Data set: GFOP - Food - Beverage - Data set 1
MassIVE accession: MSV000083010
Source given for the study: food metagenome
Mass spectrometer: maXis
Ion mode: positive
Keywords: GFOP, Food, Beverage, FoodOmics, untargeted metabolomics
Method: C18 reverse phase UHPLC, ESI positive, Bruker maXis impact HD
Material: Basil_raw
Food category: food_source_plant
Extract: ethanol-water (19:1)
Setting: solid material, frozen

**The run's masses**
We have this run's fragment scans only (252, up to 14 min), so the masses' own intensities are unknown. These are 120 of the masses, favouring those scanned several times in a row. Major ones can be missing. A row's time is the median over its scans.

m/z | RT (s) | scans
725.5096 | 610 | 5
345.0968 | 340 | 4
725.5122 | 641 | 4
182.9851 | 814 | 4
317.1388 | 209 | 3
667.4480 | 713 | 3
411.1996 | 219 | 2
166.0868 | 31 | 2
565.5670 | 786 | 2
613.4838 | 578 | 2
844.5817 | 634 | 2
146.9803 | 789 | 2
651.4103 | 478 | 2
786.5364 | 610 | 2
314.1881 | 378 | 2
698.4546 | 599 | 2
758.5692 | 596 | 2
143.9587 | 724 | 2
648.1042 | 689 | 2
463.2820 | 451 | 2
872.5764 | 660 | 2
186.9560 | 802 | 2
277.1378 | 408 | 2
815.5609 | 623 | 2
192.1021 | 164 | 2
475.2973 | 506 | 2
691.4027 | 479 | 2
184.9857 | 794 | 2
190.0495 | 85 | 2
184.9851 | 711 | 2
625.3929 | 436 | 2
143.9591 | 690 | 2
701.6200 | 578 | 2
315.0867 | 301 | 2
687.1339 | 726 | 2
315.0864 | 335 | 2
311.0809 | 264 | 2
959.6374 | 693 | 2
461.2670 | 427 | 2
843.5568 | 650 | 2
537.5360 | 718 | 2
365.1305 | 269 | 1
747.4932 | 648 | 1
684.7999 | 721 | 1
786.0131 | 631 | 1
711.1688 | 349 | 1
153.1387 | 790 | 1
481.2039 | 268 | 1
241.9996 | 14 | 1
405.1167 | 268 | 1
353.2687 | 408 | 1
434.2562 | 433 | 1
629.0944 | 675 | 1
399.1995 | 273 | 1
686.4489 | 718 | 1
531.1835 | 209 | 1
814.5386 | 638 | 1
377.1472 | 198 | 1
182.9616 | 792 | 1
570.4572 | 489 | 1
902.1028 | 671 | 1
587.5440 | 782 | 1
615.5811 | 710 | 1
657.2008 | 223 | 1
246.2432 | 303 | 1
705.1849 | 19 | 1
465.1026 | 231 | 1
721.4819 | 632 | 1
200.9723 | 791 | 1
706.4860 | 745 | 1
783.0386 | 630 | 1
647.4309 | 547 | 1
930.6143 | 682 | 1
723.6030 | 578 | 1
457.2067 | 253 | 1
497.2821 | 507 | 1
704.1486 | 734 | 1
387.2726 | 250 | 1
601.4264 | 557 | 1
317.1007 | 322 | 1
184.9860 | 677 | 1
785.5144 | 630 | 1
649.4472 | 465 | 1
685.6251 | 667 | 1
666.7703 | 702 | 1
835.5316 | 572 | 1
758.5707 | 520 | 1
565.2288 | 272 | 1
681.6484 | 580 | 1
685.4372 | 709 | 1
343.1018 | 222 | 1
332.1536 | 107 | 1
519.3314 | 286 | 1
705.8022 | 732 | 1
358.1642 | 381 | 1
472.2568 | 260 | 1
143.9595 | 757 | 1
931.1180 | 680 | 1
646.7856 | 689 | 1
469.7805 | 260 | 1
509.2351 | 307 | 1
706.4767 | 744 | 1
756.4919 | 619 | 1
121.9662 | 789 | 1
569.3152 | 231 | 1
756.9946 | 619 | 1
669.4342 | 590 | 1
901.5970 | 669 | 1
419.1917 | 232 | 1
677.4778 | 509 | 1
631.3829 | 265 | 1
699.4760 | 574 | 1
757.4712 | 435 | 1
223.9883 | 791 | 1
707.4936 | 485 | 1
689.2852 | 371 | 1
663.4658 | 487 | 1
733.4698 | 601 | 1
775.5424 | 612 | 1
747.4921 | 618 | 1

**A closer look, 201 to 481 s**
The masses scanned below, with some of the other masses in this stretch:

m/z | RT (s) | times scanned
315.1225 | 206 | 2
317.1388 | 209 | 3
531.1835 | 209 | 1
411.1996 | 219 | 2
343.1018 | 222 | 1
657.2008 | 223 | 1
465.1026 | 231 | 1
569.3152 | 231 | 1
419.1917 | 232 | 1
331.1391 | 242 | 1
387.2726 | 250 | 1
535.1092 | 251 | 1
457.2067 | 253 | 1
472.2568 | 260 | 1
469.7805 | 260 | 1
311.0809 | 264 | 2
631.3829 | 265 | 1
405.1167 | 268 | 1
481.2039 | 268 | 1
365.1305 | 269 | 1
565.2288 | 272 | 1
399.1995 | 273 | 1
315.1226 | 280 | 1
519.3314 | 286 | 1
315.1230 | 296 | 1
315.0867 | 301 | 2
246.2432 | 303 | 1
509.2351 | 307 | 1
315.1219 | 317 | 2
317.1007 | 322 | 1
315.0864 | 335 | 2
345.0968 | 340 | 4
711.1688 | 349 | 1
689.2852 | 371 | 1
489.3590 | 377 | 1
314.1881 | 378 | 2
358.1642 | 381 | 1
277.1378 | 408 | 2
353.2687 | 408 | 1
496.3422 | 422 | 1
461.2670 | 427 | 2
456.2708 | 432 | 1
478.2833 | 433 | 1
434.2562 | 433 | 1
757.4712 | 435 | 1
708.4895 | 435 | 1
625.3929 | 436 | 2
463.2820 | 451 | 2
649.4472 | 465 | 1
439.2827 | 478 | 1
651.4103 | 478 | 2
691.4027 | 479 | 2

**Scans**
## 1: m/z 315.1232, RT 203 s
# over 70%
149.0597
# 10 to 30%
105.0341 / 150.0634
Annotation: Tentatively Diethylene glycol dibenzoate, O=C(OCCOCCOC(=O)c1ccccc1)c1ccccc1 (C18H18O5, [M+H]+).
Ranked candidates for C18H18O5 [M+H]+:
- Diethylene glycol dibenzoate, O=C(OCCOCCOC(=O)c1ccccc1)c1ccccc1, p=0.69
- something else, p=0.31
Peak assignments:
- 149.0597: C9H9O2+
- 105.0341: C7H5O+

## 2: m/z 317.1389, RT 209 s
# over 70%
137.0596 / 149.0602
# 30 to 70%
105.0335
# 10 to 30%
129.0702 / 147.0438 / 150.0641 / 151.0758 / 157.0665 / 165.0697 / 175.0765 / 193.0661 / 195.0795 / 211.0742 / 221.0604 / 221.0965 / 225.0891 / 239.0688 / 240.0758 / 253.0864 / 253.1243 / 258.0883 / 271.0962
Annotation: Ion C18H21O5+, likely [M+H]+ of C18H20O5; structure open.
Peak assignments:
- 271.0962: C16H15O4+ (loss of C2H6O)
- 258.0883: C15H14O4+•
- 253.0864: C16H13O3+
- 221.0965: C16H13O+
- 221.0604: C15H9O2+
- 211.0742: C14H11O2+
- 195.0795: C14H11O+
- 175.0765: C11H11O2+
- 165.0697: C13H9+
- 151.0758: C9H11O2+
- 149.0602: C9H9O2+
- 147.0438: C9H7O2+
- 137.0596: C8H9O2+
- 129.0702: C10H9+
- 105.0335: C7H5O+

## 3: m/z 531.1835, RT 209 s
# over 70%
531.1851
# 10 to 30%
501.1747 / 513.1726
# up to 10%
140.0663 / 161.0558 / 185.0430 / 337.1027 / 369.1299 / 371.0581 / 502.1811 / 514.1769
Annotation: [M+Na]+ of C25H32O11; a weak lead is Clemastanin A, COc1cc(C2Oc3c(OC4OC(CO)C(O)C(O)C4O)cc(CCCO)cc3C2CO)ccc1O or something close to it.
Ranked candidates for C25H32O11 [M+Na]+:
- Clemastanin A, COc1cc(C2Oc3c(OC4OC(CO)C(O)C(O)C4O)cc(CCCO)cc3C2CO)ccc1O, p=0.06
- Massonianoside D, COc1cc(C2Oc3c(O)cc(CCCO)cc3C2CO)ccc1OC1OC(CO)C(O)C(O)C1O, p=0.05
- something else, p=0.89
Peak assignments:
- 531.1851: precursor
- 513.1726: C25H30NaO10+ (loss of H2O)
- 501.1747: C24H30NaO10+ (loss of CH2O)
- 371.0581: C13H16NaO11+
- 369.1299: C19H22NaO6+
- 337.1027: C18H18NaO5+
- 185.0430: C6H10NaO5+

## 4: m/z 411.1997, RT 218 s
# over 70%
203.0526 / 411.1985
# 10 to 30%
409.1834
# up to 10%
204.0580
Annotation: Ion C19H32NaO8+, likely [M+Na]+ of C19H32O8; structure open.
Peak assignments:
- 411.1985: precursor
- 203.0526: C6H12NaO6+

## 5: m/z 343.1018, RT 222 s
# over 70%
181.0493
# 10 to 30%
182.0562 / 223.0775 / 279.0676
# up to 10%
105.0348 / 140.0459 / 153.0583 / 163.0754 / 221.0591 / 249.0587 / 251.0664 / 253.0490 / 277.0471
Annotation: Best ion formula, uncertain: C15H19O9+.
Peak assignments:
- 253.0490: C15H9O4+
- 181.0493: C9H9O4+
- 163.0754: C10H11O2+

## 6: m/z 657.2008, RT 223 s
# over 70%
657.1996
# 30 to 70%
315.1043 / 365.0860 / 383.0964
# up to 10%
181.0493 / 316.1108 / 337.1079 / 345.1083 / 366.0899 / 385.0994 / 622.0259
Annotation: No confident formula. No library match.

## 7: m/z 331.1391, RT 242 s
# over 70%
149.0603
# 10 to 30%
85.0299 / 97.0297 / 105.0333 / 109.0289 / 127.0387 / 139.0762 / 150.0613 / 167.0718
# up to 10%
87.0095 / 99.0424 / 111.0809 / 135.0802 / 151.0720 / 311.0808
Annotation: Best ion formula, uncertain: C15H23O8+. This ion alone may not settle the call.
Peak assignments:
- 149.0603: C9H9O2+
- 139.0762: C8H11O2+
- 135.0802: C9H11O+
- 127.0387: C6H7O3+
- 111.0809: C7H11O+
- 109.0289: C6H5O2+
- 105.0333: C7H5O+

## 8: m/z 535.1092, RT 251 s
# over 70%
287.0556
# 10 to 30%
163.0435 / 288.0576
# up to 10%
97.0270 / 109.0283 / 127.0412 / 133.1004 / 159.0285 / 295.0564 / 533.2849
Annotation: [M+H]+ of C24H22O14; a weak lead is UNII-Y21Y84KXUM, O=C(O)CC(=O)OCC1OC(Oc2c(-c3ccc(O)cc3)oc3cc(O)cc(O)c3c2=O)C(O)C(O)C1O or something close to it. Likely class: Flavonoids.
Peak assignments:
- 287.0556: C15H11O6+
- 159.0285: C6H7O5+
- 133.1004: C10H13+
- 109.0283: C6H5O2+

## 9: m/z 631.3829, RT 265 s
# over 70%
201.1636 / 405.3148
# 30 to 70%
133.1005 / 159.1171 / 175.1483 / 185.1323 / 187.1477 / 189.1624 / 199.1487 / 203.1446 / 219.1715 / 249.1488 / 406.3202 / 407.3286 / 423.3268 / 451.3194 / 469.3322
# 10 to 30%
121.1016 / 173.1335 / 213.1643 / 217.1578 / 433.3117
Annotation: Ion formula C36H55O9+; adduct and structure open.
Peak assignments:
- 469.3322: C30H45O4+
- 451.3194: C30H43O3+
- 433.3117: C30H41O2+
- 423.3268: C29H43O2+
- 407.3286: C29H43O+
- 405.3148: C29H41O+
- 249.1488: C15H21O3+
- 217.1578: C15H21O+
- 213.1643: C16H21+
- 201.1636: C15H21+
- 199.1487: C15H19+
- 187.1477: C14H19+
- 185.1323: C14H17+
- 175.1483: C13H19+
- 173.1335: C13H17+
- 159.1171: C12H15+
- 133.1005: C10H13+
- 121.1016: C9H13+

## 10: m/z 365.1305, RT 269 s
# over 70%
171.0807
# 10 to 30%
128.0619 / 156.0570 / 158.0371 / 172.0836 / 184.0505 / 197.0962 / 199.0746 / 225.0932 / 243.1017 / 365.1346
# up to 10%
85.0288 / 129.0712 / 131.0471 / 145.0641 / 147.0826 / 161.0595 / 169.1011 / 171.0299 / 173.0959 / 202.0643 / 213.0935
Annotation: Low-mass fragments fit 169.1011 C13H13+, 85.0288 C4H5O2+. No confident formula. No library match.

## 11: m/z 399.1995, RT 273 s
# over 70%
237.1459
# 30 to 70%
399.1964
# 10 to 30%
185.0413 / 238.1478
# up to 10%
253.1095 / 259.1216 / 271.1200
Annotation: Ion C18H32NaO8+, likely [M+Na]+ of C18H32O8; structure open. Likely class: Fatty Acyls.
Peak assignments:
- 399.1964: precursor
- 237.1459: C12H22NaO3+
- 185.0413: C6H10NaO5+

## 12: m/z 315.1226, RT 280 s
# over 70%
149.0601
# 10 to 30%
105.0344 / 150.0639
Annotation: Tentatively Diethylene glycol dibenzoate, O=C(OCCOCCOC(=O)c1ccccc1)c1ccccc1 (C18H18O5, [M+H]+).
Ranked candidates for C18H18O5 [M+H]+:
- Diethylene glycol dibenzoate, O=C(OCCOCCOC(=O)c1ccccc1)c1ccccc1, p=0.69
- something else, p=0.31
Peak assignments:
- 149.0601: C9H9O2+
- 105.0344: C7H5O+

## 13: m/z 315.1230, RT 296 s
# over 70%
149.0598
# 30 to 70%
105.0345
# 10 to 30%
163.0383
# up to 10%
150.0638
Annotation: Tentatively Diethylene glycol dibenzoate, O=C(OCCOCCOC(=O)c1ccccc1)c1ccccc1 (C18H18O5, [M+H]+).
Ranked candidates for C18H18O5 [M+H]+:
- Diethylene glycol dibenzoate, O=C(OCCOCCOC(=O)c1ccccc1)c1ccccc1, p=0.68
- something else, p=0.32
Peak assignments:
- 163.0383: C9H7O3+
- 149.0598: C9H9O2+
- 105.0345: C7H5O+

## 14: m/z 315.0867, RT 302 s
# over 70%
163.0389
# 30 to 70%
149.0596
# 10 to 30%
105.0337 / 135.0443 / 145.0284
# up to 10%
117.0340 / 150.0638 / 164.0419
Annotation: Ion C17H15O6+, likely [M+H]+ of C17H14O6; structure open.
Ranked candidates for C17H14O6 [M+H]+:
- 3,4-Dihydroxycinnamoyl-(Z)-2-(3,4-dihydroxyphenyl)ethenol, O=C(C=Cc1ccc(O)c(O)c1)OC=Cc1ccc(O)c(O)c1, p=0.27
- O=C(C=Cc1ccc(O)c(O)c1)Cc1ccc(O)cc1C(=O)O, p=0.06
- O=C(C=Cc1ccc(O)c(O)c1)OC=Cc1cc(O)cc(O)c1, p=0.04
- something else, p=0.63
Peak assignments:
- 163.0389: C9H7O3+
- 149.0596: C9H9O2+
- 145.0284: C9H5O2+
- 135.0443: C8H7O2+
- 117.0340: C8H5O+
- 105.0337: C7H5O+

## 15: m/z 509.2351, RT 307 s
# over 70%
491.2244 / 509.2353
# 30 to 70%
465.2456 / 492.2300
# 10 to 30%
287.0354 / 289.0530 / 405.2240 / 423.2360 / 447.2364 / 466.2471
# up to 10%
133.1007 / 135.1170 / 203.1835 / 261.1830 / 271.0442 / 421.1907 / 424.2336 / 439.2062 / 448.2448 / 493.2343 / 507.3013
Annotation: Best ion formula, uncertain: C24H38NaO10+.
Peak assignments:
- 509.2353: precursor
- 491.2244: C24H36NaO9+ (loss of H2O)
- 465.2456: C23H38NaO8+ (loss of CO2)
- 447.2364: C23H36NaO7+ (loss of CH2O3)
- 423.2360: C21H36NaO7+ (loss of C3H2O3)
- 405.2240: C21H34NaO6+
- 289.0530: C9H14NaO9+
- 261.1830: C15H26NaO2+
- 135.1170: C10H15+
- 133.1007: C10H13+

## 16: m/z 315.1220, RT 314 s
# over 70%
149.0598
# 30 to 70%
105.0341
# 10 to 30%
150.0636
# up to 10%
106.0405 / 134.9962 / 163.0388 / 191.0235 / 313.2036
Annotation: Tentatively Diethylene glycol dibenzoate, O=C(OCCOCCOC(=O)c1ccccc1)c1ccccc1 (C18H18O5, [M+H]+).
Ranked candidates for C18H18O5 [M+H]+:
- Diethylene glycol dibenzoate, O=C(OCCOCCOC(=O)c1ccccc1)c1ccccc1, p=0.68
- something else, p=0.32
Peak assignments:
- 163.0388: C9H7O3+
- 149.0598: C9H9O2+
- 105.0341: C7H5O+

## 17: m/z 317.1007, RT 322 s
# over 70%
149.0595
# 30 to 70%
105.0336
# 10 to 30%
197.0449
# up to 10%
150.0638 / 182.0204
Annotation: Ion C17H17O6+, likely [M+H]+ of C17H16O6; structure open.
Peak assignments:
- 197.0449: C9H9O5+
- 149.0595: C9H9O2+
- 105.0336: C7H5O+

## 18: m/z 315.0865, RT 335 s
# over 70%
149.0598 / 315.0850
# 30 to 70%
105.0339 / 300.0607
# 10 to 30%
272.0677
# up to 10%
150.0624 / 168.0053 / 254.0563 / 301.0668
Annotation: [M+H]+ of C17H14O6; a weak lead is Pectolinarigenin, COc1ccc(-c2cc(=O)c3c(O)c(OC)c(O)cc3o2)cc1 or something close to it. Likely class: Flavonoids.
Peak assignments:
- 315.0850: precursor
- 272.0677: C15H12O5+•
- 149.0598: C9H9O2+
- 105.0339: C7H5O+

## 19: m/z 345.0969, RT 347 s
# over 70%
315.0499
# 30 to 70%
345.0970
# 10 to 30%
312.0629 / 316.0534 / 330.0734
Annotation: [M+H]+ of Nevadensin (C18H16O7); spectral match. COc1ccc(-c2cc(=O)c3c(O)c(OC)c(O)c(OC)c3o2)cc1. Belongs to Phenylpropanoids and polyketides / Flavonoids.
Peak assignments:
- 345.0970: precursor
- 330.0734: C17H14O7+•
- 315.0499: C16H11O7+ (loss of C2H6)
- 312.0629: C17H12O6+•

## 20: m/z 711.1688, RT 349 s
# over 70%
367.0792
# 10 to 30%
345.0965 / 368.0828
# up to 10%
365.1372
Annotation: Ion formula C36H32NaO14+; adduct and structure open.

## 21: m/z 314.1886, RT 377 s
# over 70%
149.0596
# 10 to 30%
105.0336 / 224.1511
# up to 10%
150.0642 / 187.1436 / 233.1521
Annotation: Formula candidates: C18H24N3O2+ 0.14. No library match.

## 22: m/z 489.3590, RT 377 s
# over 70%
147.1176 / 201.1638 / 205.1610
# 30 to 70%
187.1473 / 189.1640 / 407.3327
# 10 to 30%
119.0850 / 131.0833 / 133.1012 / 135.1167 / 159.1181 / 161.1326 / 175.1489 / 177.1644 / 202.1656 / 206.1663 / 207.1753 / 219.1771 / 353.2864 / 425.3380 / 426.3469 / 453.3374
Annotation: [M+H]+ of C30H48O5: euscaphic acid, CC1CCC2(C(=O)O)CCC3(C)C(=CCC4C5(C)CC(O)C(O)C(C)(C)C5CCC43C)C2C1(C)O, or an isomer much like it. Likely class: Prenol lipids.
Ranked candidates for C30H48O5 [M+H]+:
- euscaphic acid, CC1CCC2(C(=O)O)CCC3(C)C(=CCC4C5(C)CC(O)C(O)C(C)(C)C5CCC43C)C2C1(C)O, p=0.32
- arjunic acid, CC1(C)CCC2(C(=O)O)CCC3(C)C(=CCC4C5(C)CC(O)C(O)C(C)(C)C5CCC43C)C2C1O, p=0.07
- CC(C(=O)O)C1(O)CCC2C3=CCC4C5(C)CC(O)C(O)C(C)(C)C5CCC4(C)C3(C)CCC21C, p=0.04
- CC1(C)CCC2(C(=O)O)CCC3(C)C(=CCC4C5(C)CC(O)C(O)C(C)(C)C5CCC43C)C2(O)C1, p=0.04
- something else, p=0.53
Peak assignments:
- 453.3374: C30H45O3+ (loss of 2 H2O)
- 426.3469: C29H46O2+•
- 407.3327: C29H43O+
- 353.2864: C25H37O+
- 207.1753: C14H23O+
- 201.1638: C15H21+
- 189.1640: C14H21+
- 187.1473: C14H19+
- 177.1644: C13H21+
- 175.1489: C13H19+
- 161.1326: C12H17+
- 147.1176: C11H15+
- 135.1167: C10H15+
- 133.1012: C10H13+
- 119.0850: C9H11+

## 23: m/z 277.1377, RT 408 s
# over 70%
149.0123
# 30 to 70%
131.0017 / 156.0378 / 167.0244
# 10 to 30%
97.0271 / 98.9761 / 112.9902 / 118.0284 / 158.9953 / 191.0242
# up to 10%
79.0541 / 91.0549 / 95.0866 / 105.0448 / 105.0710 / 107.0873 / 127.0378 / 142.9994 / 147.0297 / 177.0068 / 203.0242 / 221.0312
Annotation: Probably not a sample metabolite as such: calcium adduct ion, CaC11H27NO2S+.

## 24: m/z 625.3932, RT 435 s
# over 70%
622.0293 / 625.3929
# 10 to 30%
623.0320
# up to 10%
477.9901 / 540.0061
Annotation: Ion formula C32H58NaO10+; adduct and structure open. This ion alone may not settle the call. Much of the strong signal is not assigned to this ion.

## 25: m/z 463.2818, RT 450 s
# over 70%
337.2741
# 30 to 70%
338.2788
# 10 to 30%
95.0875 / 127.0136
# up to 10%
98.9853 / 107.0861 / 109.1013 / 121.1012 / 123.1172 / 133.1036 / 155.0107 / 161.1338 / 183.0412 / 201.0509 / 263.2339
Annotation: [M+H]+ of C23H43O7P; a weak lead is CCCCCC=CCC=CCCCCCCCC(=O)OCC(O)COP(=O)(O)OCC or something close to it. Likely class: Glycerophospholipids.
Ranked candidates for C23H43O7P [M+H]+:
- CCCCCC=CCC=CCCCCCCCC(=O)OCC(O)COP(=O)(O)OCC, p=0.41
- CCCCCC=CCC=CCCCCCCCC(=O)OC(CO)COP(=O)(O)OCC (in silico), p=0.05
- something else, p=0.54
Peak assignments:
- 337.2741: C21H37O3+
- 183.0412: C5H12O5P+
- 155.0107: C3H8O5P+
- 123.1172: C9H15+
- 121.1012: C9H13+
- 109.1013: C8H13+
- 107.0861: C8H11+
- 98.9853: H4O4P+

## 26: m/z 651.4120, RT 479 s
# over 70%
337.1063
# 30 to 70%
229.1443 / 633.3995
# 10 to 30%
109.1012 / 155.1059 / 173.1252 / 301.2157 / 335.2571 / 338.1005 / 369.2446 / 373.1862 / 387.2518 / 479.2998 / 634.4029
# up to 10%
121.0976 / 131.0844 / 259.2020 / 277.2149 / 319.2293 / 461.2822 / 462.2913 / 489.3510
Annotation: Neutral losses: H2O to 633.3995. Low-mass fragments fit 109.1012 C8H13+. Formula candidates: C37H55N4O6+ 0.12. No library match.

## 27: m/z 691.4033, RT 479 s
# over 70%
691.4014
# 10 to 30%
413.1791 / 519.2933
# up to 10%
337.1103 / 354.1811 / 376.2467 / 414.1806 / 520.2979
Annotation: Best ion formula, uncertain: C36H60NaO11+. This scan alone may not settle the call.
Peak assignments:
- 691.4014: precursor
- 337.1103: C11H22NaO10+

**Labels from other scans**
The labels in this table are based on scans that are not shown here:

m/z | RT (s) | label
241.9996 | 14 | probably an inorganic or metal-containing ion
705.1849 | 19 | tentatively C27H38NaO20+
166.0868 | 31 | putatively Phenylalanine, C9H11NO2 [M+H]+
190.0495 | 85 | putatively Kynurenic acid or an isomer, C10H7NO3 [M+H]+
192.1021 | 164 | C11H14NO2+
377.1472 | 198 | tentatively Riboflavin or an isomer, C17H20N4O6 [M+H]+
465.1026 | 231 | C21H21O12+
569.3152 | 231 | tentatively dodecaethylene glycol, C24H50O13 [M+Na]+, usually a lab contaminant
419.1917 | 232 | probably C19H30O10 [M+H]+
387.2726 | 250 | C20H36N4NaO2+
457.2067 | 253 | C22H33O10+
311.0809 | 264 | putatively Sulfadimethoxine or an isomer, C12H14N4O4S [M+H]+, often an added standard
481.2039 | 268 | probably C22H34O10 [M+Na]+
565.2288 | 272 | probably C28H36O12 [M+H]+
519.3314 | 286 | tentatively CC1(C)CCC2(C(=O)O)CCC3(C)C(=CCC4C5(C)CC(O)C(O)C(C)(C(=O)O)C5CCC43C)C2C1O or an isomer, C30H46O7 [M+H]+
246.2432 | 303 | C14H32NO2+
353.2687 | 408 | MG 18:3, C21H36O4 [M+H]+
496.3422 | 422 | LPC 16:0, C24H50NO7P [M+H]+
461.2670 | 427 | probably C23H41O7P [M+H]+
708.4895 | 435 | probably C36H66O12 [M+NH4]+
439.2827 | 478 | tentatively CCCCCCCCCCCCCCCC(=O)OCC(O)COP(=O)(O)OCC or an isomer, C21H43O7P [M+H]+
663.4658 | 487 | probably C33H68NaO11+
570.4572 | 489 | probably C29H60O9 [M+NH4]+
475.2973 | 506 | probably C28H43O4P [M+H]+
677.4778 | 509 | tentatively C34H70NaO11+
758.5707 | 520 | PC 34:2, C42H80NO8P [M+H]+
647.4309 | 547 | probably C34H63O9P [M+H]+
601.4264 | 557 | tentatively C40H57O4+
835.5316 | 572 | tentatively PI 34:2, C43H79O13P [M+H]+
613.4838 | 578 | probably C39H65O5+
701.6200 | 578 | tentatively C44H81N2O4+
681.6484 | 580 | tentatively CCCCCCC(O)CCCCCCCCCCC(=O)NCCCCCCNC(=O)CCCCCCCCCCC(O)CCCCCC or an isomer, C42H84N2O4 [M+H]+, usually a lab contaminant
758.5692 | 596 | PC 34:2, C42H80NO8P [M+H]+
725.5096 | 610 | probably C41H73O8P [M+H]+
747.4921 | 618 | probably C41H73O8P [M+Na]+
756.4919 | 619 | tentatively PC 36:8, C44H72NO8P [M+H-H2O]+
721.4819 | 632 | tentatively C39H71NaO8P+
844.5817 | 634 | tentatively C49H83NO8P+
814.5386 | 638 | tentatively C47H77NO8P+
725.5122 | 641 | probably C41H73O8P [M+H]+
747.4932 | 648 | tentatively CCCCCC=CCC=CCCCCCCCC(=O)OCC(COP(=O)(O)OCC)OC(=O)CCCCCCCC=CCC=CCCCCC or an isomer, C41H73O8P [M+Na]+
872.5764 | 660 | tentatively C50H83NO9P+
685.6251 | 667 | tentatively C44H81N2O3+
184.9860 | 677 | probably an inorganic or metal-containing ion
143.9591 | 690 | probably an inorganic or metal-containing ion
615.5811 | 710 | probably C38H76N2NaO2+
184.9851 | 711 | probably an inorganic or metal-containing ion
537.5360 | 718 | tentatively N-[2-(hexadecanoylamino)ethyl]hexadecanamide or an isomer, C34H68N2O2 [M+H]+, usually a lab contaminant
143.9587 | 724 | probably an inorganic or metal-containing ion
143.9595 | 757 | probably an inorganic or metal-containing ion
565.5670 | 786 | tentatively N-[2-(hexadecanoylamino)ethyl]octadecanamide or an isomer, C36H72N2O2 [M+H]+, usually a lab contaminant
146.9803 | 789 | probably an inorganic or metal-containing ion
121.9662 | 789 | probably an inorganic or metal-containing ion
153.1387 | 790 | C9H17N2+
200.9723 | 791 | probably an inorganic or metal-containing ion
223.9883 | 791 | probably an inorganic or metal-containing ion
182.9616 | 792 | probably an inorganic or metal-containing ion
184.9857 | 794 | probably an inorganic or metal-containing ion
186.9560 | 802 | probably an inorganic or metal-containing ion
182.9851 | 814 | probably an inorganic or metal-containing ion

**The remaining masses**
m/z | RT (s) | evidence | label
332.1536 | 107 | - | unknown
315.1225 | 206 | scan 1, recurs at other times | tentatively Diethylene glycol dibenzoate, C18H18O5 [M+H]+, usually a lab contaminant (perhaps background, or a peak's tail)
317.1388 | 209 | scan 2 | probably C18H20O5 [M+H]+
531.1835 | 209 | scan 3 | tentatively Clemastanin A or an isomer, C25H32O11 [M+Na]+
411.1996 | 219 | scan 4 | probably C19H32O8 [M+Na]+
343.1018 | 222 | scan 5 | tentatively C15H19O9+
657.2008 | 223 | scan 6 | unknown
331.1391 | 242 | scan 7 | tentatively C15H23O8+
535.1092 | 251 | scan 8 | tentatively UNII-Y21Y84KXUM or an isomer, C24H22O14 [M+H]+
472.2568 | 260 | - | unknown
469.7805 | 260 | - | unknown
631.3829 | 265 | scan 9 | C36H55O9+
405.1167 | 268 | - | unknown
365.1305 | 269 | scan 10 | unknown
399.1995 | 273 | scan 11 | probably C18H32O8 [M+Na]+
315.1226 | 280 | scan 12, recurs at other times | tentatively Diethylene glycol dibenzoate, C18H18O5 [M+H]+, usually a lab contaminant (perhaps background, or a peak's tail)
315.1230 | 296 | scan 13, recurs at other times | tentatively Diethylene glycol dibenzoate, C18H18O5 [M+H]+, usually a lab contaminant (perhaps background, or a peak's tail)
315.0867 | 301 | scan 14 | probably C17H14O6 [M+H]+
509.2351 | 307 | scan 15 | tentatively C24H38NaO10+
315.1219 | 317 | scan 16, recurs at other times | tentatively Diethylene glycol dibenzoate, C18H18O5 [M+H]+, usually a lab contaminant (perhaps background, or a peak's tail)
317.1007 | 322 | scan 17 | probably C17H16O6 [M+H]+
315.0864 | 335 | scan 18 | tentatively Pectolinarigenin or an isomer, C17H14O6 [M+H]+
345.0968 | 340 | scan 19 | putatively Nevadensin, C18H16O7 [M+H]+
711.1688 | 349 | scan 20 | C36H32NaO14+
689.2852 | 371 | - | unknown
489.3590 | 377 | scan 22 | euscaphic acid or an isomer, C30H48O5 [M+H]+
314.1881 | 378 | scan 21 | unknown
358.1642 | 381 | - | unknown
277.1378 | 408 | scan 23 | probably a calcium adduct ion
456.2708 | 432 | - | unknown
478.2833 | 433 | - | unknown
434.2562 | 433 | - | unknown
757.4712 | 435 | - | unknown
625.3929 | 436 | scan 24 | probably C32H58NaO10+ (the spectrum may be mixed)
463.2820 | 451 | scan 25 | tentatively CCCCCC=CCC=CCCCCCCCC(=O)OCC(O)COP(=O)(O)OCC or an isomer, C23H43O7P [M+H]+
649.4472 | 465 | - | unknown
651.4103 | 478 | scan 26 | unknown
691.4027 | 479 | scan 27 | tentatively C36H60NaO11+
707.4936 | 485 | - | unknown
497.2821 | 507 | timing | probably [M+Na]+ of the molecule that gives 475.2973 (C28H43O4P)
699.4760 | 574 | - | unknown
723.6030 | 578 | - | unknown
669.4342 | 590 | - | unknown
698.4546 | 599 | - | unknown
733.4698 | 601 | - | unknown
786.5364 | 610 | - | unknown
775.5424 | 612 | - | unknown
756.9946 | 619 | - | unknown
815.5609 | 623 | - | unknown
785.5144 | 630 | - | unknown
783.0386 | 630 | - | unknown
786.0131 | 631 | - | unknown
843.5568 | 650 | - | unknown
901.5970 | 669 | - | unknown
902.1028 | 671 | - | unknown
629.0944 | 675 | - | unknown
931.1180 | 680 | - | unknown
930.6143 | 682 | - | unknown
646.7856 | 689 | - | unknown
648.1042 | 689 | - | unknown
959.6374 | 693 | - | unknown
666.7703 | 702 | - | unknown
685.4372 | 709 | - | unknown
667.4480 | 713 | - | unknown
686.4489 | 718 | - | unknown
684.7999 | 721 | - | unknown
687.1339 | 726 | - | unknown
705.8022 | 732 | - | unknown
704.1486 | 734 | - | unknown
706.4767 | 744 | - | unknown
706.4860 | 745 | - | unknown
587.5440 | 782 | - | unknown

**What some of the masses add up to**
- At 506 s, 2 masses probably come from one molecule, C28H43O4P: 475.2973 [M+H]+ and 497.2821 [M+Na]+.